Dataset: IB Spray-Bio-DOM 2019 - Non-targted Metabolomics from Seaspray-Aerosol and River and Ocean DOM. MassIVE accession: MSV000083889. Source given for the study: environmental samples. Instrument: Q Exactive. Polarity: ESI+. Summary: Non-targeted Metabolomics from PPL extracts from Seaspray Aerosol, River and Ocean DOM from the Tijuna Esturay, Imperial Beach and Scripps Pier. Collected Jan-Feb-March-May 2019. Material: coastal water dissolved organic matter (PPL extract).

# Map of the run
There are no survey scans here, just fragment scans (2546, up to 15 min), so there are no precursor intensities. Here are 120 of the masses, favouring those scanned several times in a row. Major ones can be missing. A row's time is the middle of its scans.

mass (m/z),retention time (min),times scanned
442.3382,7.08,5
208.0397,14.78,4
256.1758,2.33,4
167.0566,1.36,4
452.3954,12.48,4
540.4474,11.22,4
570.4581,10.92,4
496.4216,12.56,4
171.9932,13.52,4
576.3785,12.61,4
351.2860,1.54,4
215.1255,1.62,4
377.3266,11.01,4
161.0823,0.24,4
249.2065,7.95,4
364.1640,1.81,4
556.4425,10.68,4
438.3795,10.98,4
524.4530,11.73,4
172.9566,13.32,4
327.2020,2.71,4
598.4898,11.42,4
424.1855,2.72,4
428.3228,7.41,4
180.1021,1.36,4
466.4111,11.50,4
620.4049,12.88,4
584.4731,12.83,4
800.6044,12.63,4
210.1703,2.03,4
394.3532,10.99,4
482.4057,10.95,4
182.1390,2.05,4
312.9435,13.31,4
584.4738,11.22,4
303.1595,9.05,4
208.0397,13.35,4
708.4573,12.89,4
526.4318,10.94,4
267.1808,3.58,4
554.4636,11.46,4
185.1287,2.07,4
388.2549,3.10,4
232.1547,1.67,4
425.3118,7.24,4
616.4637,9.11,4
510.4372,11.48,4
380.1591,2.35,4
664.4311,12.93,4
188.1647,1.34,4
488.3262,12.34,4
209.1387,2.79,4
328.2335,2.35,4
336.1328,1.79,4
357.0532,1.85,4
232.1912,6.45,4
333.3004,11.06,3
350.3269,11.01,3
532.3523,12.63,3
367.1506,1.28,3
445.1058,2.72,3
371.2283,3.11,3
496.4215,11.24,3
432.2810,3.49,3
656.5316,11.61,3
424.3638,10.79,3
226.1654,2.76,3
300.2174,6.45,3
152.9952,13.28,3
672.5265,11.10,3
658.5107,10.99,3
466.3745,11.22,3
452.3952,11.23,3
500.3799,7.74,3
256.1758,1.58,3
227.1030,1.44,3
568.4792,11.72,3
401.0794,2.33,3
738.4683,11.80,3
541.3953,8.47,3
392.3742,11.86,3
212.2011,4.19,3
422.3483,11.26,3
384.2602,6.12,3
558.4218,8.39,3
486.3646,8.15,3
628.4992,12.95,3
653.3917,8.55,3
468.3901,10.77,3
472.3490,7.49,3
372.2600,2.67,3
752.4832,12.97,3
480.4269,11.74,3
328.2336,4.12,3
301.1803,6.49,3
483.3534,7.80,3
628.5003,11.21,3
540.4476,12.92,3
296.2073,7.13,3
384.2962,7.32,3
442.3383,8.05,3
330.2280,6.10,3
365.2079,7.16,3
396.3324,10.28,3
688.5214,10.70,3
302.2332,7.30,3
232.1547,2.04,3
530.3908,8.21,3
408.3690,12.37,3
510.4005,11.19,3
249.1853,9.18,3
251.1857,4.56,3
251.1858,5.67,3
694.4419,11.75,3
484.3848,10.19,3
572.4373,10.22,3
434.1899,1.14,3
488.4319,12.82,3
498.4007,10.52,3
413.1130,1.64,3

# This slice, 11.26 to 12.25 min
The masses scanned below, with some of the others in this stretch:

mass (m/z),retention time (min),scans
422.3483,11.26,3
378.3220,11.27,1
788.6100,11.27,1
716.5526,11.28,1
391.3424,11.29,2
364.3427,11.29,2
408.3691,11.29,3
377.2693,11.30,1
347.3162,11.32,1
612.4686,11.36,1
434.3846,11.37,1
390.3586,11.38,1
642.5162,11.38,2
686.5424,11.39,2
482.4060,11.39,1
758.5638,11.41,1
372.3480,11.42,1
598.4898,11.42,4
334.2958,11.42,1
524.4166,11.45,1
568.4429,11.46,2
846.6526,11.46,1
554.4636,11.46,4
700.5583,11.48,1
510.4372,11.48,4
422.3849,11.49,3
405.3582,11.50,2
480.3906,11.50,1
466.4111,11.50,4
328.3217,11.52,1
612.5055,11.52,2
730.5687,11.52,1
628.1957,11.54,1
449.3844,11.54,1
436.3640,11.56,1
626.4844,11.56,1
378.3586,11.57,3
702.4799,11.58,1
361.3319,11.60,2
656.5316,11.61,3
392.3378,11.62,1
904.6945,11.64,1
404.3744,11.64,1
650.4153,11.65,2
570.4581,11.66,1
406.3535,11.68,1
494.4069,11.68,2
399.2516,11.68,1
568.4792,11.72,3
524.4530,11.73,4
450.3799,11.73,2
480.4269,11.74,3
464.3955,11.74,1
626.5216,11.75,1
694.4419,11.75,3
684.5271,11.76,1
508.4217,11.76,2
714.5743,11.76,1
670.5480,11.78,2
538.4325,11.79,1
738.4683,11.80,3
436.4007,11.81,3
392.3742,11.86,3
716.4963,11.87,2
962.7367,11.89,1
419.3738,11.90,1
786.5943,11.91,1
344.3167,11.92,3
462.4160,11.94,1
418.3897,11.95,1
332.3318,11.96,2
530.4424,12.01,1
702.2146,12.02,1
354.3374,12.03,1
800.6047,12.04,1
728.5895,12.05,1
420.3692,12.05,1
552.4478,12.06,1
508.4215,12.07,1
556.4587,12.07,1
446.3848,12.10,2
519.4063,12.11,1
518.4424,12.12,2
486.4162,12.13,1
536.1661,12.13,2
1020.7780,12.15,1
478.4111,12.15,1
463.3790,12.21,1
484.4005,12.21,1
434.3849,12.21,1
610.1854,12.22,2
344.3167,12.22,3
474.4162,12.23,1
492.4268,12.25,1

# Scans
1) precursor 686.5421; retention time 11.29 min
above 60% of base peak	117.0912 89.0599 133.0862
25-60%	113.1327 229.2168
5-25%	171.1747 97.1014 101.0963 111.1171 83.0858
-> Likely formula C35H72O11 ([M+NH4]+, ion C35H76NO11+). Estimated probability 0.96. Likely class: Organooxygen compounds.
Candidates for C35H72O11 [M+NH4]+, with the chance of each:
CCCCCCCCOCC(C)OCC(C)OCC(C)OCC(C)OCC(C)OCC(C)OCC(C)OCCOCCOCCO (in silico) (12%)
something else (88%)
Peaks:
83.0858 C6H11+
89.0599 C4H9O2+
97.1014 C7H13+
101.0963 C6H13O+
111.1171 C8H15+
113.1327 C8H17+
117.0912 C6H13O2+
171.1747 C11H23O+
229.2168 C14H29O2+

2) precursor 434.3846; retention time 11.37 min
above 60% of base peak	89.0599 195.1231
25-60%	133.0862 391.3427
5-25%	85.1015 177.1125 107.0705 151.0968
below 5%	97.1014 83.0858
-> Composition C24H52NO5+; not identified further. Estimated probability 0.99. Likely class: Organooxygen compounds.
Peaks:
85.1015 C6H13+
97.1014 C7H13+
107.0705 C4H11O3+
151.0968 C6H15O4+
195.1231 C8H19O5+
391.3427 C22H47O5+

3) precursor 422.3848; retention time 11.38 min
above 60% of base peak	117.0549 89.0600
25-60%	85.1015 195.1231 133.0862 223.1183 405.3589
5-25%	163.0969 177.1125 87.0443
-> Best ion formula, uncertain: C23H52NO5+. Estimated probability 0.63.
Candidates for C23H48O5 [M+NH4]+, with the chance of each:
2-[2-[2-(2-pentadecoxyethoxy)ethoxy]ethoxy]ethanol, CCCCCCCCCCCCCCCOCCOCCOCCOCCO (37%)
something else (63%)
Peaks:
85.1015 C6H13+
87.0443 C4H7O2+
117.0549 C5H9O3+
163.0969 C7H15O4+
195.1231 C8H19O5+
405.3589 C23H49O5+

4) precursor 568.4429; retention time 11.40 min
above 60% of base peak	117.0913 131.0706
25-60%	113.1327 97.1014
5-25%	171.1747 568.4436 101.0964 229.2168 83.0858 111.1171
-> Tentatively CCCCCCCCCCCCCCCOCCOCCOCCOCCOCCOCCOCC(=O)O or a related isomer (C29H58O9, [M+NH4]+). Estimated probability 0.63. Likely class: Carboxylic acids and derivatives. A better scan would help confirm this.
Peaks:
83.0858 C6H11+
97.1014 C7H13+
101.0964 C6H13O+
111.1171 C8H15+
113.1327 C8H17+
117.0913 C6H13O2+
131.0706 C6H11O3+
171.1747 C11H23O+
229.2168 C14H29O2+
568.4436 precursor

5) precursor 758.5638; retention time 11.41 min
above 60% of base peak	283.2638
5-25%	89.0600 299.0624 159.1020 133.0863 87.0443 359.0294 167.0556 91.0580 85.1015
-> Likely formula C38H76O13 ([M+NH4]+, ion C38H80NO13+). A better scan would help confirm this. Estimated probability 0.88.
Candidates for C38H76O13 [M+NH4]+, with the chance of each:
CCCCCCCCCCCCCCCC(=O)OCCOCCOCCOCCOCCOCCOCCOCCOCCOCCOCCO (30%)
something else (70%)
Peaks:
85.1015 C6H13+
87.0443 C4H7O2+
89.0600 C4H9O2+
159.1020 C8H15O3+
167.0556 C5H11O6+
283.2638 C18H35O2+

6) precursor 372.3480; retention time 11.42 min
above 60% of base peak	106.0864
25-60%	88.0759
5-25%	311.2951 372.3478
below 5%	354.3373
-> Likely N,N-bis(2-hydroxyethyl)octadecanamide, CCCCCCCCCCCCCCCCCC(=O)N(CCO)CCO or a close isomer (C22H45NO3, [M+H]+). Estimated probability 0.77. Likely class: Fatty Acyls.
Peaks:
88.0759 C4H10NO+
106.0864 C4H12NO2+
311.2951 C20H39O2+
372.3478 precursor

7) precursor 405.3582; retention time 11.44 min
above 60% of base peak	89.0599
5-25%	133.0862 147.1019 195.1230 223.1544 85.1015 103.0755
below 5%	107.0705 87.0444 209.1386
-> Tentatively 2-[2-[2-(2-pentadecoxyethoxy)ethoxy]ethoxy]ethanol, CCCCCCCCCCCCCCCOCCOCCOCCOCCO or a related isomer (C23H48O5, [M+H]+). Estimated probability 0.67. Likely class: Organooxygen compounds.
Peaks:
85.1015 C6H13+
103.0755 C5H11O2+
107.0705 C4H11O3+
147.1019 C7H15O3+
195.1230 C8H19O5+
223.1544 C10H23O5+

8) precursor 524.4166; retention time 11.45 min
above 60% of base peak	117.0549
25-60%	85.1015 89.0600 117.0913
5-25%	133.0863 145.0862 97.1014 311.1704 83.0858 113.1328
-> Likely formula C27H54O8 ([M+NH4]+, ion C27H58NO8+). Estimated probability 0.87.
Peaks:
83.0858 C6H11+
85.1015 C6H13+
97.1014 C7H13+
113.1328 C8H17+
117.0549 C5H9O3+
117.0913 C6H13O2+
145.0862 C7H13O3+
311.1704 C13H27O8+

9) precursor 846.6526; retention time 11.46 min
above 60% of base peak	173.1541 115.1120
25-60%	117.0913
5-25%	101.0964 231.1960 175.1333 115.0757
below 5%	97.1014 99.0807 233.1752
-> Likely formula C43H88O14 ([M+NH4]+, ion C43H92NO14+). Estimated probability 0.84. Likely class: Organooxygen compounds.
Candidates for C43H88O14 [M+NH4]+, with the chance of each:
CCCCOCC(C)OCC(C)OCC(C)OCC(C)OCC(C)OCC(C)OCC(C)OCC(C)OCC(C)OCC(C)OCC(C)OCC(C)OCC(C)O (in silico) (17%)
CCCCOC(C)COC(C)COC(C)COC(C)COC(C)COC(C)COC(C)COC(C)COC(C)COC(C)COC(C)COC(C)COC(C)CO (9%)
something else (74%)
Peaks:
97.1014 C7H13+
101.0964 C6H13O+
115.0757 C6H11O2+
115.1120 C7H15O+
117.0913 C6H13O2+
173.1541 C10H21O2+
175.1333 C9H19O3+
231.1960 C13H27O3+

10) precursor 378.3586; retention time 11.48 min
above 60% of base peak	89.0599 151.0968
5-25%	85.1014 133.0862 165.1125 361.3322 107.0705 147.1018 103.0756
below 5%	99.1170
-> Tentatively 2-[2-(2-pentadecoxyethoxy)ethoxy]ethanol, CCCCCCCCCCCCCCCOCCOCCOCCO or a related isomer (C21H44O4, [M+NH4]+). Estimated probability 0.65. Likely class: Organooxygen compounds.
Peaks:
85.1014 C6H13+
103.0756 C5H11O2+
107.0705 C4H11O3+
147.1018 C7H15O3+
151.0968 C6H15O4+
165.1125 C7H17O4+
361.3322 C21H45O4+

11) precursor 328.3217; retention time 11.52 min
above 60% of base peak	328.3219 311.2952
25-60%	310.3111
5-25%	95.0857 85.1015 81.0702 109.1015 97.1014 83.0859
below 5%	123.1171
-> Likely NAE 18:0, CCCCCCCCCCCCCCCCCC(=O)NCCO or a close isomer (C20H41NO2, [M+H]+). Estimated probability 0.82. Likely class: Organonitrogen compounds.
Peaks:
81.0702 C6H9+
83.0859 C6H11+
85.1015 C6H13+
95.0857 C7H11+
97.1014 C7H13+
109.1015 C8H13+
123.1171 C9H15+
310.3111 C20H40NO+
311.2952 C20H39O2+
328.3219 precursor

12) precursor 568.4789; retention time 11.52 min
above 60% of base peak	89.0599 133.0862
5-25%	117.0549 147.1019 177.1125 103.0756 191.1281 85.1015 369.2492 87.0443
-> Likely formula C30H62O8 ([M+NH4]+, ion C30H66NO8+). Estimated probability 0.98. Likely class: Organooxygen compounds.
Candidates for C30H62O8 [M+NH4]+, with the chance of each:
CCCCCCCCCCCCCOCC(C)OCC(C)OCC(C)OCCOCCOCCOCCO (21%)
CCCCCCCCCCCCCOCCOCC(C)OCC(C)OCC(C)OCCOCCOCCO (in silico) (3%)
something else (76%)
Peaks:
85.1015 C6H13+
87.0443 C4H7O2+
103.0756 C5H11O2+
117.0549 C5H9O3+
147.1019 C7H15O3+
191.1281 C9H19O4+
369.2492 C17H37O8+

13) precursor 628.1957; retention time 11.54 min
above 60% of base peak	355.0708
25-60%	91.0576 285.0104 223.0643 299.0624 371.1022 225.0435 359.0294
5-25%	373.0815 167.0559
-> Reads as siloxane background ion. Estimated probability 0.95.

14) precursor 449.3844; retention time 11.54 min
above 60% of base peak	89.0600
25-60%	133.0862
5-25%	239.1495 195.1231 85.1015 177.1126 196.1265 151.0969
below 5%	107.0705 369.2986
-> Tentatively CCCCCCCCCCCCCCCOCCOCCOCCOCCOCCO or a related isomer (C25H52O6, [M+H]+). Estimated probability 0.59. Likely class: Organooxygen compounds.
Peaks:
85.1015 C6H13+
107.0705 C4H11O3+
151.0969 C6H15O4+
195.1231 C8H19O5+
239.1495 C10H23O6+

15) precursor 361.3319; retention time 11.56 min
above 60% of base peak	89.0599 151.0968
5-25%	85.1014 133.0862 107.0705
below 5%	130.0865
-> Comes out with scan 10, and the two masses fit one molecule, C21H44O4, as [M+NH4]+ there and [M+H]+ here. Likely 2-[2-(2-pentadecoxyethoxy)ethoxy]ethanol, CCCCCCCCCCCCCCCOCCOCCOCCO or a close isomer (C21H44O4, [M+H]+). Estimated probability 0.74. Likely class: Organooxygen compounds.
Peaks:
85.1014 C6H13+
107.0705 C4H11O3+
151.0968 C6H15O4+

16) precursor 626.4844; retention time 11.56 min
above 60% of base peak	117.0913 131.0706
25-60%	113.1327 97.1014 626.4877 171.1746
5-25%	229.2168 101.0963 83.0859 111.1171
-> Likely formula C32H64O10 ([M+NH4]+, ion C32H68NO10+). Estimated probability 0.82.
Peaks:
83.0859 C6H11+
97.1014 C7H13+
101.0963 C6H13O+
111.1171 C8H15+
113.1327 C8H17+
117.0913 C6H13O2+
131.0706 C6H11O3+
171.1746 C11H23O+
229.2168 C14H29O2+
626.4877 precursor

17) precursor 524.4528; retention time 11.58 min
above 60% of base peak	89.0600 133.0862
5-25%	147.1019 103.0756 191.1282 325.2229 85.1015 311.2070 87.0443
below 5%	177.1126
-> Tentatively CCCCCCCCCCCCCCCCOCCOCCOCCOCCOCCOCCO or a related isomer (C28H58O7, [M+NH4]+). Estimated probability 0.53. Likely class: Organooxygen compounds.
Peaks:
85.1015 C6H13+
87.0443 C4H7O2+
103.0756 C5H11O2+
147.1019 C7H15O3+
191.1282 C9H19O4+
311.2070 C14H31O7+
325.2229 C15H33O7+

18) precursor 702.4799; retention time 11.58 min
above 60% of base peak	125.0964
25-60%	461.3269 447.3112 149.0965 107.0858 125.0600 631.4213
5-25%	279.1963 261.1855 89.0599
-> Tentatively CCC1(C2OC(C3OC(O)(CO)C(C)CC3C)CC2C)CCC(C2(C)CCC3(CC(OC)C(C)C(C(C)C(OC)C(C)C(=O)O)O3)O2)O1 or a related isomer (C37H64O11, [M+NH4]+). Estimated probability 0.52. Likely class: Fatty Acyls.
Peaks:
107.0858 C8H11+
125.0600 C7H9O2+
125.0964 C8H13O+
149.0965 C10H13O+
261.1855 C17H25O2+
279.1963 C17H27O3+
631.4213 C37H59O8+

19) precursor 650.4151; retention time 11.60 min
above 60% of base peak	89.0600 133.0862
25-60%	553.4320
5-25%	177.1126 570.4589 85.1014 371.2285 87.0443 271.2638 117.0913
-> Tentatively CCCCCCCCCCCCCOCCOCCOCCOCCOCCOCCOCCOCCOS(=O)(=O)O or a related isomer (C29H60O12S, [M+NH4]+). Estimated probability 0.51. Likely class: Organic sulfuric acids and derivatives.
Candidates for C29H60O12S [M+NH4]+, with the chance of each:
CCCCCCCCCCCCCOCCOCCOCCOCCOCCOCCOCCOCCOS(=O)(=O)O (40%)
something else (60%)
Peaks:
85.1014 C6H13+
87.0443 C4H7O2+
89.0600 C4H9O2+
117.0913 C6H13O2+
177.1126 C8H17O4+
271.2638 C17H35O2+
371.2285 C16H35O9+
553.4320 C29H61O9+

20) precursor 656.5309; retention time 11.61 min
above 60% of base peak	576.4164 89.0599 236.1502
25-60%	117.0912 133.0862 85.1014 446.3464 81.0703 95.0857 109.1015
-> Composition C34H74NO10+; not identified further. Estimated probability 0.92. Likely class: Organooxygen compounds. A better scan would help confirm this.
Peaks:
81.0703 C6H9+
85.1014 C6H13+
95.0857 C7H11+
109.1015 C8H13+
117.0912 C6H13O2+
236.1502 C10H22NO5+

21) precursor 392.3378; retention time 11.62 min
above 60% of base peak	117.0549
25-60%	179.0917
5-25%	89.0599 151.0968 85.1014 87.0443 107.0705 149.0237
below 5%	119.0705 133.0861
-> Likely formula C21H42O5 ([M+NH4]+, ion C21H46NO5+). Estimated probability 0.86.
Candidates for C21H42O5 [M+NH4]+, with the chance of each:
CCCCCCCCCCCCCCOCCOCCOCC(=O)OC (in silico) (17%)
something else (83%)
Peaks:
85.1014 C6H13+
87.0443 C4H7O2+
107.0705 C4H11O3+
117.0549 C5H9O3+
119.0705 C5H11O3+
151.0968 C6H15O4+
179.0917 C7H15O5+

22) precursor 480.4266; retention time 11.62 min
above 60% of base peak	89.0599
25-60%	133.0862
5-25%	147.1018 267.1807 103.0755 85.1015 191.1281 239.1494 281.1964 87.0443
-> Likely formula C26H54O6 ([M+NH4]+, ion C26H58NO6+). Estimated probability 0.95. Likely class: Organooxygen compounds.
Candidates for C26H54O6 [M+NH4]+, with the chance of each:
CCCCCCCCCCCCCCOCC(C)OCC(C)OCCOCCOCCO (21%)
2-[2-[2-[2-(2-hexadecoxyethoxy)ethoxy]ethoxy]ethoxy]ethanol, CCCCCCCCCCCCCCCCOCCOCCOCCOCCOCCO (4%)
something else (75%)
Peaks:
85.1015 C6H13+
87.0443 C4H7O2+
103.0755 C5H11O2+
147.1018 C7H15O3+
191.1281 C9H19O4+
239.1494 C10H23O6+
267.1807 C12H27O6+
281.1964 C13H29O6+

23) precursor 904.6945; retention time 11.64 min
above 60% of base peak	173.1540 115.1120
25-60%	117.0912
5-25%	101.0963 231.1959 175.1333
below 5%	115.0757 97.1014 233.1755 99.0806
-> Best ion formula, uncertain: C46H98NO15+. Estimated probability 0.66. Likely class: Organooxygen compounds.
Candidates for C46H94O15 [M+NH4]+, with the chance of each:
CCCCOCC(C)OCC(C)OCC(C)OCC(C)OCC(C)OCC(C)OCC(C)OCC(C)OCC(C)OCC(C)OCC(C)OCC(C)OCC(C)OCC(C)O (43%)
CCCCOC(C)COC(C)COC(C)COC(C)COC(C)COC(C)COC(C)COC(C)COC(C)COC(C)COC(C)COC(C)COC(C)COC(C)CO (9%)
something else (48%)
Peaks:
97.1014 C7H13+
101.0963 C6H13O+
115.0757 C6H11O2+
115.1120 C7H15O+
117.0912 C6H13O2+
173.1540 C10H21O2+
175.1333 C9H19O3+
231.1959 C13H27O3+

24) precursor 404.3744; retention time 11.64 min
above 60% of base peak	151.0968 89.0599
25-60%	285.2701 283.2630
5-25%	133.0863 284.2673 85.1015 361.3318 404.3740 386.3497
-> Best ion formula, uncertain: C23H50NO4+. Another ion of the same compound would help confirm this. Estimated probability 0.54.
Peaks:
85.1015 C6H13+
151.0968 C6H15O4+
361.3318 C21H45O4+
404.3740 precursor

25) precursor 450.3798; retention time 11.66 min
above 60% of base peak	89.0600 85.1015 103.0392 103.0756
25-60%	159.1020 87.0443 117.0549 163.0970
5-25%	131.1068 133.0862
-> Likely formula C24H48O6 ([M+NH4]+, ion C24H52NO6+). Estimated probability 0.97.
Peaks:
85.1015 C6H13+
87.0443 C4H7O2+
103.0392 C4H7O3+
103.0756 C5H11O2+
117.0549 C5H9O3+
131.1068 C7H15O2+
159.1020 C8H15O3+
163.0970 C7H15O4+

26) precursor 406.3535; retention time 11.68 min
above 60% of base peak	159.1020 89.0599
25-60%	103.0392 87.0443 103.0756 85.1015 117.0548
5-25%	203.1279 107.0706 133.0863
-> Likely formula C22H44O5 ([M+NH4]+, ion C22H48NO5+). Estimated probability 0.99.
Peaks:
85.1015 C6H13+
87.0443 C4H7O2+
103.0392 C4H7O3+
103.0756 C5H11O2+
107.0706 C4H11O3+
117.0548 C5H9O3+
159.1020 C8H15O3+
203.1279 C10H19O4+

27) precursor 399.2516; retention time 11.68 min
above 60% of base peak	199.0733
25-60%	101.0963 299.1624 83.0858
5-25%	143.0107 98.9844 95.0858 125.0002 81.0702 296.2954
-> [M+H]+ of C18H39O7P. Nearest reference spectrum Tri(butoxyethyl)phosphate, CCCCOCCOP(=O)(OCCOCCCC)OCCOCCCC; the fit is partial, so an isomer is as likely. (Organic acids and derivatives > Organic phosphoric acids and derivatives).
Peaks:
83.0858 C6H11+
98.9844 H4O4P+
101.0963 C6H13O+
125.0002 C2H6O4P+
143.0107 C2H8O5P+
199.0733 C6H16O5P+
299.1624 C12H28O6P+

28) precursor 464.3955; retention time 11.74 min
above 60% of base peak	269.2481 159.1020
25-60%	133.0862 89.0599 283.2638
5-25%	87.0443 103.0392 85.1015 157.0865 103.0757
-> Likely formula C25H50O6 ([M+NH4]+, ion C25H54NO6+). Estimated probability 0.94.
Candidates for C25H50O6 [M+NH4]+, with the chance of each:
CCCCCCCCCCCCCOCCOCCOCCOCC(=O)OCCCC (in silico) (10%)
something else (90%)
Peaks:
85.1015 C6H13+
87.0443 C4H7O2+
103.0392 C4H7O3+
103.0757 C5H11O2+
157.0865 C8H13O3+
159.1020 C8H15O3+

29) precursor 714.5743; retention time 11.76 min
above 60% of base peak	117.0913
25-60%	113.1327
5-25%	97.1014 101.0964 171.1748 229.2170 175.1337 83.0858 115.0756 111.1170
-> Likely formula C37H76O11 ([M+NH4]+, ion C37H80NO11+). Estimated probability 0.90. Likely class: Organooxygen compounds.
Peaks:
83.0858 C6H11+
97.1014 C7H13+
101.0964 C6H13O+
111.1170 C8H15+
113.1327 C8H17+
115.0756 C6H11O2+
117.0913 C6H13O2+
171.1748 C11H23O+
175.1337 C9H19O3+
229.2170 C14H29O2+

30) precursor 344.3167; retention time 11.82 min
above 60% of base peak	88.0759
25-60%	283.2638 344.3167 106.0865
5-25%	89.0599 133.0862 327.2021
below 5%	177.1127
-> Likely formula C20H41NO3 ([M+H]+, ion C20H42NO3+). Estimated probability 0.99. Likely class: Fatty Acyls.
Candidates for C20H41NO3 [M+H]+, with the chance of each:
N,N-bis(2-hydroxyethyl)hexadecanamide, CCCCCCCCCCCCCCCC(=O)N(CCO)CCO (22%)
2-(2-hydroxyethylamino)ethyl hexadecanoate, CCCCCCCCCCCCCCCC(=O)OCCNCCO (in silico) (4%)
something else (74%)
Peaks:
88.0759 C4H10NO+
106.0865 C4H12NO2+
283.2638 C18H35O2+
344.3167 precursor

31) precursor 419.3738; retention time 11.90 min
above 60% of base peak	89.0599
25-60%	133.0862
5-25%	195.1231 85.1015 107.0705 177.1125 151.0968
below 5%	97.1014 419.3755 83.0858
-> Composition C24H51O5+; not identified further. Estimated probability 1.00. Likely class: Organooxygen compounds.
Peaks:
85.1015 C6H13+
97.1014 C7H13+
107.0705 C4H11O3+
151.0968 C6H15O4+
195.1231 C8H19O5+
419.3755 precursor

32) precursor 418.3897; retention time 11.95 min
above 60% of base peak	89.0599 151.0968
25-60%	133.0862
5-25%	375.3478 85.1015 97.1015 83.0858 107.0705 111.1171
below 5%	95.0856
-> Likely formula C24H48O4 ([M+NH4]+, ion C24H52NO4+). Estimated probability 0.97. Likely class: Organooxygen compounds.
Candidates for C24H48O4 [M+NH4]+, with the chance of each:
2-[2-[2-[(Z)-octadec-9-enoxy]ethoxy]ethoxy]ethanol, CCCCCCCCC=CCCCCCCCCOCCOCCOCCO (44%)
something else (56%)
Peaks:
83.0858 C6H11+
85.1015 C6H13+
95.0856 C7H11+
97.1015 C7H13+
107.0705 C4H11O3+
111.1171 C8H15+
151.0968 C6H15O4+
375.3478 C22H47O4+

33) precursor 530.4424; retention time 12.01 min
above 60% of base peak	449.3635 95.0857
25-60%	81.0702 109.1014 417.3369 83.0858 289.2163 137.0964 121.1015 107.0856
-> Likely formula C30H56O6 ([M+NH4]+, ion C30H60NO6+). Estimated probability 0.98.
Peaks:
81.0702 C6H9+
83.0858 C6H11+
95.0857 C7H11+
107.0856 C8H11+
109.1014 C8H13+
121.1015 C9H13+
137.0964 C9H13O+
289.2163 C19H29O2+
417.3369 C27H45O3+
449.3635 C28H49O4+

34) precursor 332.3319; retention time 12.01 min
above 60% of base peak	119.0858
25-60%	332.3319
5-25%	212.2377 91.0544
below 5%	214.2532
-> Composition C23H42N+; not identified further. Estimated probability 1.00. Likely class: Benzene and substituted derivatives.
Peaks:
91.0544 C7H7+
119.0858 C9H11+
212.2377 C14H30N+
332.3319 precursor

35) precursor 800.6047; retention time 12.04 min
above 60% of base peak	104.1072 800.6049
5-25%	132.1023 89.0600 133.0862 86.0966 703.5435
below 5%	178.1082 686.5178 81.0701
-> Composition C48H82NO8+; not identified further. Estimated probability 1.00. Likely class: Glycerolipids.
Peaks:
86.0966 C5H12N+
104.1072 C5H14NO+
132.1023 C6H14NO2+
800.6049 precursor

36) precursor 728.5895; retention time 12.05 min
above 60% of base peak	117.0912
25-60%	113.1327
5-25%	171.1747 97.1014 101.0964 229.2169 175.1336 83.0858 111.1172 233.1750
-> Likely formula C38H78O11 ([M+NH4]+, ion C38H82NO11+). Estimated probability 0.93. Likely class: Organooxygen compounds.
Candidates for C38H78O11 [M+NH4]+, with the chance of each:
CCCCCCCCOC(C)COC(C)COC(C)COC(C)COC(C)COC(C)COC(C)COC(C)COC(C)COC(C)CO (16%)
CCCCCCCCOCC(C)OCC(C)OCC(C)OCC(C)OCC(C)OCC(C)OCC(C)OCC(C)OCC(C)OCC(C)O (in silico) (11%)
something else (73%)
Peaks:
83.0858 C6H11+
97.1014 C7H13+
101.0964 C6H13O+
111.1172 C8H15+
113.1327 C8H17+
117.0912 C6H13O2+
171.1747 C11H23O+
175.1336 C9H19O3+
229.2169 C14H29O2+
233.1750 C12H25O4+

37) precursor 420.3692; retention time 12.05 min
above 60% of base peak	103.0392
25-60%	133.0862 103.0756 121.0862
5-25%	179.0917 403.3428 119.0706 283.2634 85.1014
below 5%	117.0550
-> Best ion formula, uncertain: C23H50NO5+. A better scan would help confirm this. Estimated probability 0.78.
Peaks:
85.1014 C6H13+
103.0392 C4H7O3+
103.0756 C5H11O2+
119.0706 C5H11O3+
121.0862 C5H13O3+
179.0917 C7H15O5+
403.3428 C23H47O5+

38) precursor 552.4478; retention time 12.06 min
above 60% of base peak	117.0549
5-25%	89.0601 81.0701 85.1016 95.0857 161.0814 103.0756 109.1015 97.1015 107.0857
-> Composition C29H62NO8+; not identified further. Another ion of the same compound would help confirm this. Estimated probability 0.91.
Peaks:
81.0701 C6H9+
85.1016 C6H13+
95.0857 C7H11+
97.1015 C7H13+
103.0756 C5H11O2+
107.0857 C8H11+
109.1015 C8H13+
117.0549 C5H9O3+
161.0814 C7H13O4+

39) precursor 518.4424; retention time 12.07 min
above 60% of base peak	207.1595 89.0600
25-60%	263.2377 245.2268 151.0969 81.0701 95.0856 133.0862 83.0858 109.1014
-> Likely formula C29H56O6 ([M+NH4]+, ion C29H60NO6+). Estimated probability 0.96. Likely class: Fatty Acyls.
Peaks:
81.0701 C6H9+
83.0858 C6H11+
95.0856 C7H11+
109.1014 C8H13+
151.0969 C6H15O4+
207.1595 C10H23O4+
245.2268 C18H29+
263.2377 C18H31O+

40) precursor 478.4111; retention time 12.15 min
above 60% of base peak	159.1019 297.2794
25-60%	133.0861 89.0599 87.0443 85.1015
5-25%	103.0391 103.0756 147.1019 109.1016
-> Likely formula C26H52O6 ([M+NH4]+, ion C26H56NO6+). Estimated probability 0.96.
Peaks:
85.1015 C6H13+
87.0443 C4H7O2+
103.0391 C4H7O3+
103.0756 C5H11O2+
109.1016 C8H13+
147.1019 C7H15O3+
159.1019 C8H15O3+

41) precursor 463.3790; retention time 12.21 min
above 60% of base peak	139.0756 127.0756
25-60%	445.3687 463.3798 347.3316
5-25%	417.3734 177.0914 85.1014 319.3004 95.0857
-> Composition C29H51O4+; not identified further. Estimated probability 0.99.
Peaks:
85.1014 C6H13+
95.0857 C7H11+
127.0756 C7H11O2+
139.0756 C8H11O2+
177.0914 C11H13O2+
319.3004 C22H39O+
347.3316 C24H43O+
417.3734 C28H49O2+
445.3687 C29H49O3+
463.3798 precursor

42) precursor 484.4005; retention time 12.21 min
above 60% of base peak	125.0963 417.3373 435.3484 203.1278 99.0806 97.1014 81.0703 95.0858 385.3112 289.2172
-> Best ion formula, uncertain: C28H54NO5+. Estimated probability 0.88.
Peaks:
81.0703 C6H9+
95.0858 C7H11+
97.1014 C7H13+
99.0806 C6H11O+
125.0963 C8H13O+
203.1278 C10H19O4+
385.3112 C26H41O2+
417.3373 C27H45O3+
435.3484 C27H47O4+

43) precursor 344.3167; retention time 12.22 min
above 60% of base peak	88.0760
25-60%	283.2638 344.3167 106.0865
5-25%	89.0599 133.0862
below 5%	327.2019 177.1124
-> Likely formula C20H41NO3 ([M+H]+, ion C20H42NO3+). Estimated probability 0.99. Likely class: Fatty Acyls.
Candidates for C20H41NO3 [M+H]+, with the chance of each:
N,N-bis(2-hydroxyethyl)hexadecanamide, CCCCCCCCCCCCCCCC(=O)N(CCO)CCO (22%)
2-(2-hydroxyethylamino)ethyl hexadecanoate, CCCCCCCCCCCCCCCC(=O)OCCNCCO (in silico) (4%)
something else (74%)
Peaks:
88.0760 C4H10NO+
106.0865 C4H12NO2+
283.2638 C18H35O2+
344.3167 precursor

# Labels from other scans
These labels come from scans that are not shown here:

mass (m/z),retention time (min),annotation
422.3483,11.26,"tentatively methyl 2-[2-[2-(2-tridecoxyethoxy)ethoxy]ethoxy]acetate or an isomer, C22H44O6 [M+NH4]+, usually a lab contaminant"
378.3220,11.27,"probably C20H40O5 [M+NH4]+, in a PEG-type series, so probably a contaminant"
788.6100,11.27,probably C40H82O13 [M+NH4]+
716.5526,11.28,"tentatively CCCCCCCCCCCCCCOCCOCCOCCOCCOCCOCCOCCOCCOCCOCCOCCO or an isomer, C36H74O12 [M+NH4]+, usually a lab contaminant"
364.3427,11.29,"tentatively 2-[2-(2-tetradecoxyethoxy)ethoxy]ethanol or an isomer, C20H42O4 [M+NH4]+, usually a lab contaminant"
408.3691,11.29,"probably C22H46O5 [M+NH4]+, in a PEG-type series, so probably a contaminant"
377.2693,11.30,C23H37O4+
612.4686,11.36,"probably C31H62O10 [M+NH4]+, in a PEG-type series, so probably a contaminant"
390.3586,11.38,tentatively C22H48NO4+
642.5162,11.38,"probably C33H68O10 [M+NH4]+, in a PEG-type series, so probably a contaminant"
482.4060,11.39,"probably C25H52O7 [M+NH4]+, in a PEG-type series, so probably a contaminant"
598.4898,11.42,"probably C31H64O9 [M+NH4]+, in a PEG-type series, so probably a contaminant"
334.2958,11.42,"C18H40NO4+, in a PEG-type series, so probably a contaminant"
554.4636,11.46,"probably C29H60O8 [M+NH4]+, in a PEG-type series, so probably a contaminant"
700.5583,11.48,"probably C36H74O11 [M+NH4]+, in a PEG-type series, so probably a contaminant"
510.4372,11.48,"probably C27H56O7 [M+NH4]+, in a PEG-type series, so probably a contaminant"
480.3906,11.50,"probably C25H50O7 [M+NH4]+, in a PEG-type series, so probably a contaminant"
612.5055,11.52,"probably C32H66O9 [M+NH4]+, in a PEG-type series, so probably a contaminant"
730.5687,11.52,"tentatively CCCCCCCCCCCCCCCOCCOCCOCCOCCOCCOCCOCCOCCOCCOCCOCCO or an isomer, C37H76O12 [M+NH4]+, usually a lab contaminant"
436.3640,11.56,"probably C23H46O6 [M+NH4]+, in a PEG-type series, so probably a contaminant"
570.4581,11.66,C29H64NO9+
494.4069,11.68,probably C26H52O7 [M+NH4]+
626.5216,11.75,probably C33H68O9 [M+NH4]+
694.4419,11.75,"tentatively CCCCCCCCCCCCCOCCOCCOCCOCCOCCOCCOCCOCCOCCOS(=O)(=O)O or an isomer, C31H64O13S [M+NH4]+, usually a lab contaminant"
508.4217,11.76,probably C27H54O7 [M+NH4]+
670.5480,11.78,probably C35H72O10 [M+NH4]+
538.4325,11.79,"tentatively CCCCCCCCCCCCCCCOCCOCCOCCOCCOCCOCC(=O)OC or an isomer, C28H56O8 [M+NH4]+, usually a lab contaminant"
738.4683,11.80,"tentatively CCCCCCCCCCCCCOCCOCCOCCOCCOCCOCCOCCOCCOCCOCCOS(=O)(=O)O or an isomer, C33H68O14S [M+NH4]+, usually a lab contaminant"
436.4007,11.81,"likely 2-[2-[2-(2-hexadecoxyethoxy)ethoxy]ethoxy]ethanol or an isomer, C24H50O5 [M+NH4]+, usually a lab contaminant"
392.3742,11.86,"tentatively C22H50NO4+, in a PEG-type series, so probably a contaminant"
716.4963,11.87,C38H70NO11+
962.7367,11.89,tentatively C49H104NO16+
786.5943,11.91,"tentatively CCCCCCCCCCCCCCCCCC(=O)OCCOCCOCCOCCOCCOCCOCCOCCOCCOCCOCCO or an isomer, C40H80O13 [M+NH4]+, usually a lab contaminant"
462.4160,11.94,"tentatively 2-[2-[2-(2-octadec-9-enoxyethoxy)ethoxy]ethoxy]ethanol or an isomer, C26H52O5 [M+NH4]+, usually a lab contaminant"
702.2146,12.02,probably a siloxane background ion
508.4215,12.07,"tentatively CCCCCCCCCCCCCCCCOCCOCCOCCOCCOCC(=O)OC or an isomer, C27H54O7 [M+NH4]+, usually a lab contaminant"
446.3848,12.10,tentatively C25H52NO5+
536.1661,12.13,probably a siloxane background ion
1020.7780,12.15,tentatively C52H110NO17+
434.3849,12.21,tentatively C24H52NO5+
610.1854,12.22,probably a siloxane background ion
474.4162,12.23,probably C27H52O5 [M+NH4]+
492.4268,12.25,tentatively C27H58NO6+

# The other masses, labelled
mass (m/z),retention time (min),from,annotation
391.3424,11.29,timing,"probably [M+H]+ of the molecule that gives 408.3691 (C22H46O5), in a PEG-type series, so probably a contaminant"
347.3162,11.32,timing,"probably [M+H]+ of the molecule that gives 364.3427 (tentatively 2-[2-(2-tetradecoxyethoxy)ethoxy]ethanol or an isomer), usually a lab contaminant"
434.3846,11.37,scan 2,C24H52NO5+
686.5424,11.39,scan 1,"probably C35H72O11 [M+NH4]+, in a PEG-type series, so probably a contaminant"
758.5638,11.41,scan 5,probably C38H76O13 [M+NH4]+
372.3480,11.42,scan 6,"likely N,N-bis(2-hydroxyethyl)octadecanamide or an isomer, C22H45NO3 [M+H]+, usually a lab contaminant"
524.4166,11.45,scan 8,"probably C27H54O8 [M+NH4]+, in a PEG-type series, so probably a contaminant"
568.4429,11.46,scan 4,"tentatively CCCCCCCCCCCCCCCOCCOCCOCCOCCOCCOCCOCC(=O)O or an isomer, C29H58O9 [M+NH4]+, usually a lab contaminant"
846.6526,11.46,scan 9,probably C43H88O14 [M+NH4]+
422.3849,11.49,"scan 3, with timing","probably [M+NH4]+ of the molecule that gives 405.3582 (C23H48O5), usually a lab contaminant"
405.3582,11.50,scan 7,"tentatively 2-[2-[2-(2-pentadecoxyethoxy)ethoxy]ethoxy]ethanol or an isomer, C23H48O5 [M+H]+, usually a lab contaminant"
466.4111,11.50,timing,"probably [M+NH4]+ of the molecule that gives 449.3844 (tentatively CCCCCCCCCCCCCCCOCCOCCOCCOCCOCCO or an isomer), usually a lab contaminant"
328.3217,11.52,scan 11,"likely NAE 18:0 or an isomer, C20H41NO2 [M+H]+"
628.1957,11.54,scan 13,probably a siloxane background ion
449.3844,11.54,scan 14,"tentatively CCCCCCCCCCCCCCCOCCOCCOCCOCCOCCO or an isomer, C25H52O6 [M+H]+, usually a lab contaminant"
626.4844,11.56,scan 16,probably C32H64O10 [M+NH4]+
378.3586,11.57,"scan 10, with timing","probably [M+NH4]+ of the molecule that gives 361.3319 (likely 2-[2-(2-pentadecoxyethoxy)ethoxy]ethanol or an isomer), usually a lab contaminant"
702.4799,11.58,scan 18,"tentatively CCC1(C2OC(C3OC(O)(CO)C(C)CC3C)CC2C)CCC(C2(C)CCC3(CC(OC)C(C)C(C(C)C(OC)C(C)C(=O)O)O3)O2)O1 or an isomer, C37H64O11 [M+NH4]+"
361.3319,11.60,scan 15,"likely 2-[2-(2-pentadecoxyethoxy)ethoxy]ethanol or an isomer, C21H44O4 [M+H]+, usually a lab contaminant"
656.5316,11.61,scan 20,"probably C34H74NO10+, in a PEG-type series, so probably a contaminant"
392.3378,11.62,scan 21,"probably C21H42O5 [M+NH4]+, in a PEG-type series, so probably a contaminant"
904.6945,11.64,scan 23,tentatively C46H98NO15+
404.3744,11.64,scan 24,tentatively C23H50NO4+
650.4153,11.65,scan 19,"tentatively CCCCCCCCCCCCCOCCOCCOCCOCCOCCOCCOCCOCCOS(=O)(=O)O or an isomer, C29H60O12S [M+NH4]+, usually a lab contaminant"
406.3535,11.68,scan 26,probably C22H44O5 [M+NH4]+
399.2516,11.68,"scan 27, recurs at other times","tentatively Tri(butoxyethyl)phosphate or an isomer, C18H39O7P [M+H]+, usually a lab contaminant (perhaps background, or a peak's tail)"
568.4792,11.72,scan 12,"probably C30H62O8 [M+NH4]+, in a PEG-type series, so probably a contaminant"
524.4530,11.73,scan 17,"tentatively CCCCCCCCCCCCCCCCOCCOCCOCCOCCOCCOCCO or an isomer, C28H58O7 [M+NH4]+, usually a lab contaminant"
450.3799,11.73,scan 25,probably C24H48O6 [M+NH4]+
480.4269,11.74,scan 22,"probably C26H54O6 [M+NH4]+, in a PEG-type series, so probably a contaminant"
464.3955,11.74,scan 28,probably C25H50O6 [M+NH4]+
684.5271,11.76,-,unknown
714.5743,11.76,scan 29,probably C37H76O11 [M+NH4]+
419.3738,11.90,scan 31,C24H51O5+
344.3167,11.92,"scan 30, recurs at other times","probably C20H41NO3 [M+H]+ (perhaps background, or a peak's tail)"
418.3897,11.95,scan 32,probably C24H48O4 [M+NH4]+
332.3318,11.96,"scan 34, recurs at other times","C23H42N+ (perhaps background, or a peak's tail)"
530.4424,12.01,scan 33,probably C30H56O6 [M+NH4]+
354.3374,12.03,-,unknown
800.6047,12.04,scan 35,C48H82NO8+
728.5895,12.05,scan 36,probably C38H78O11 [M+NH4]+
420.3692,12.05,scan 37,tentatively C23H50NO5+
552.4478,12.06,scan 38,probably C29H62NO8+
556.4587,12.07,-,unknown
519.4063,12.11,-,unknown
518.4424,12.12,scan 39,probably C29H56O6 [M+NH4]+
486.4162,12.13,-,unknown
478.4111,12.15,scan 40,probably C26H52O6 [M+NH4]+
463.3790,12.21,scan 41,C29H51O4+
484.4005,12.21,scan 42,tentatively C28H54NO5+
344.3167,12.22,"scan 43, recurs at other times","probably C20H41NO3 [M+H]+ (perhaps background, or a peak's tail)"

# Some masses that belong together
- At 11.29 min, 2 masses probably come from one molecule, tentatively 2-[2-(2-tetradecoxyethoxy)ethoxy]ethanol or an isomer (C20H42O4), usually a lab contaminant: 364.3427 [M+NH4]+ and 347.3162 [M+H]+.
- At 11.29 min, 2 masses probably come from one molecule, C22H46O5, in a PEG-type series, so probably a contaminant: 408.3691 [M+NH4]+ and 391.3424 [M+H]+.
- At 11.50 min, 2 masses probably come from one molecule, tentatively 2-[2-[2-(2-pentadecoxyethoxy)ethoxy]ethoxy]ethanol or an isomer (C23H48O5), usually a lab contaminant: 405.3582 [M+H]+ and 422.3849 [M+NH4]+.
- At 11.54 min, 2 masses probably come from one molecule, tentatively CCCCCCCCCCCCCCCOCCOCCOCCOCCOCCO or an isomer (C25H52O6), usually a lab contaminant: 449.3844 [M+H]+ and 466.4111 [M+NH4]+.
- At 11.60 min, 2 masses probably come from one molecule, likely 2-[2-(2-pentadecoxyethoxy)ethoxy]ethanol or an isomer (C21H44O4), usually a lab contaminant: 361.3319 [M+H]+ and 378.3586 [M+NH4]+.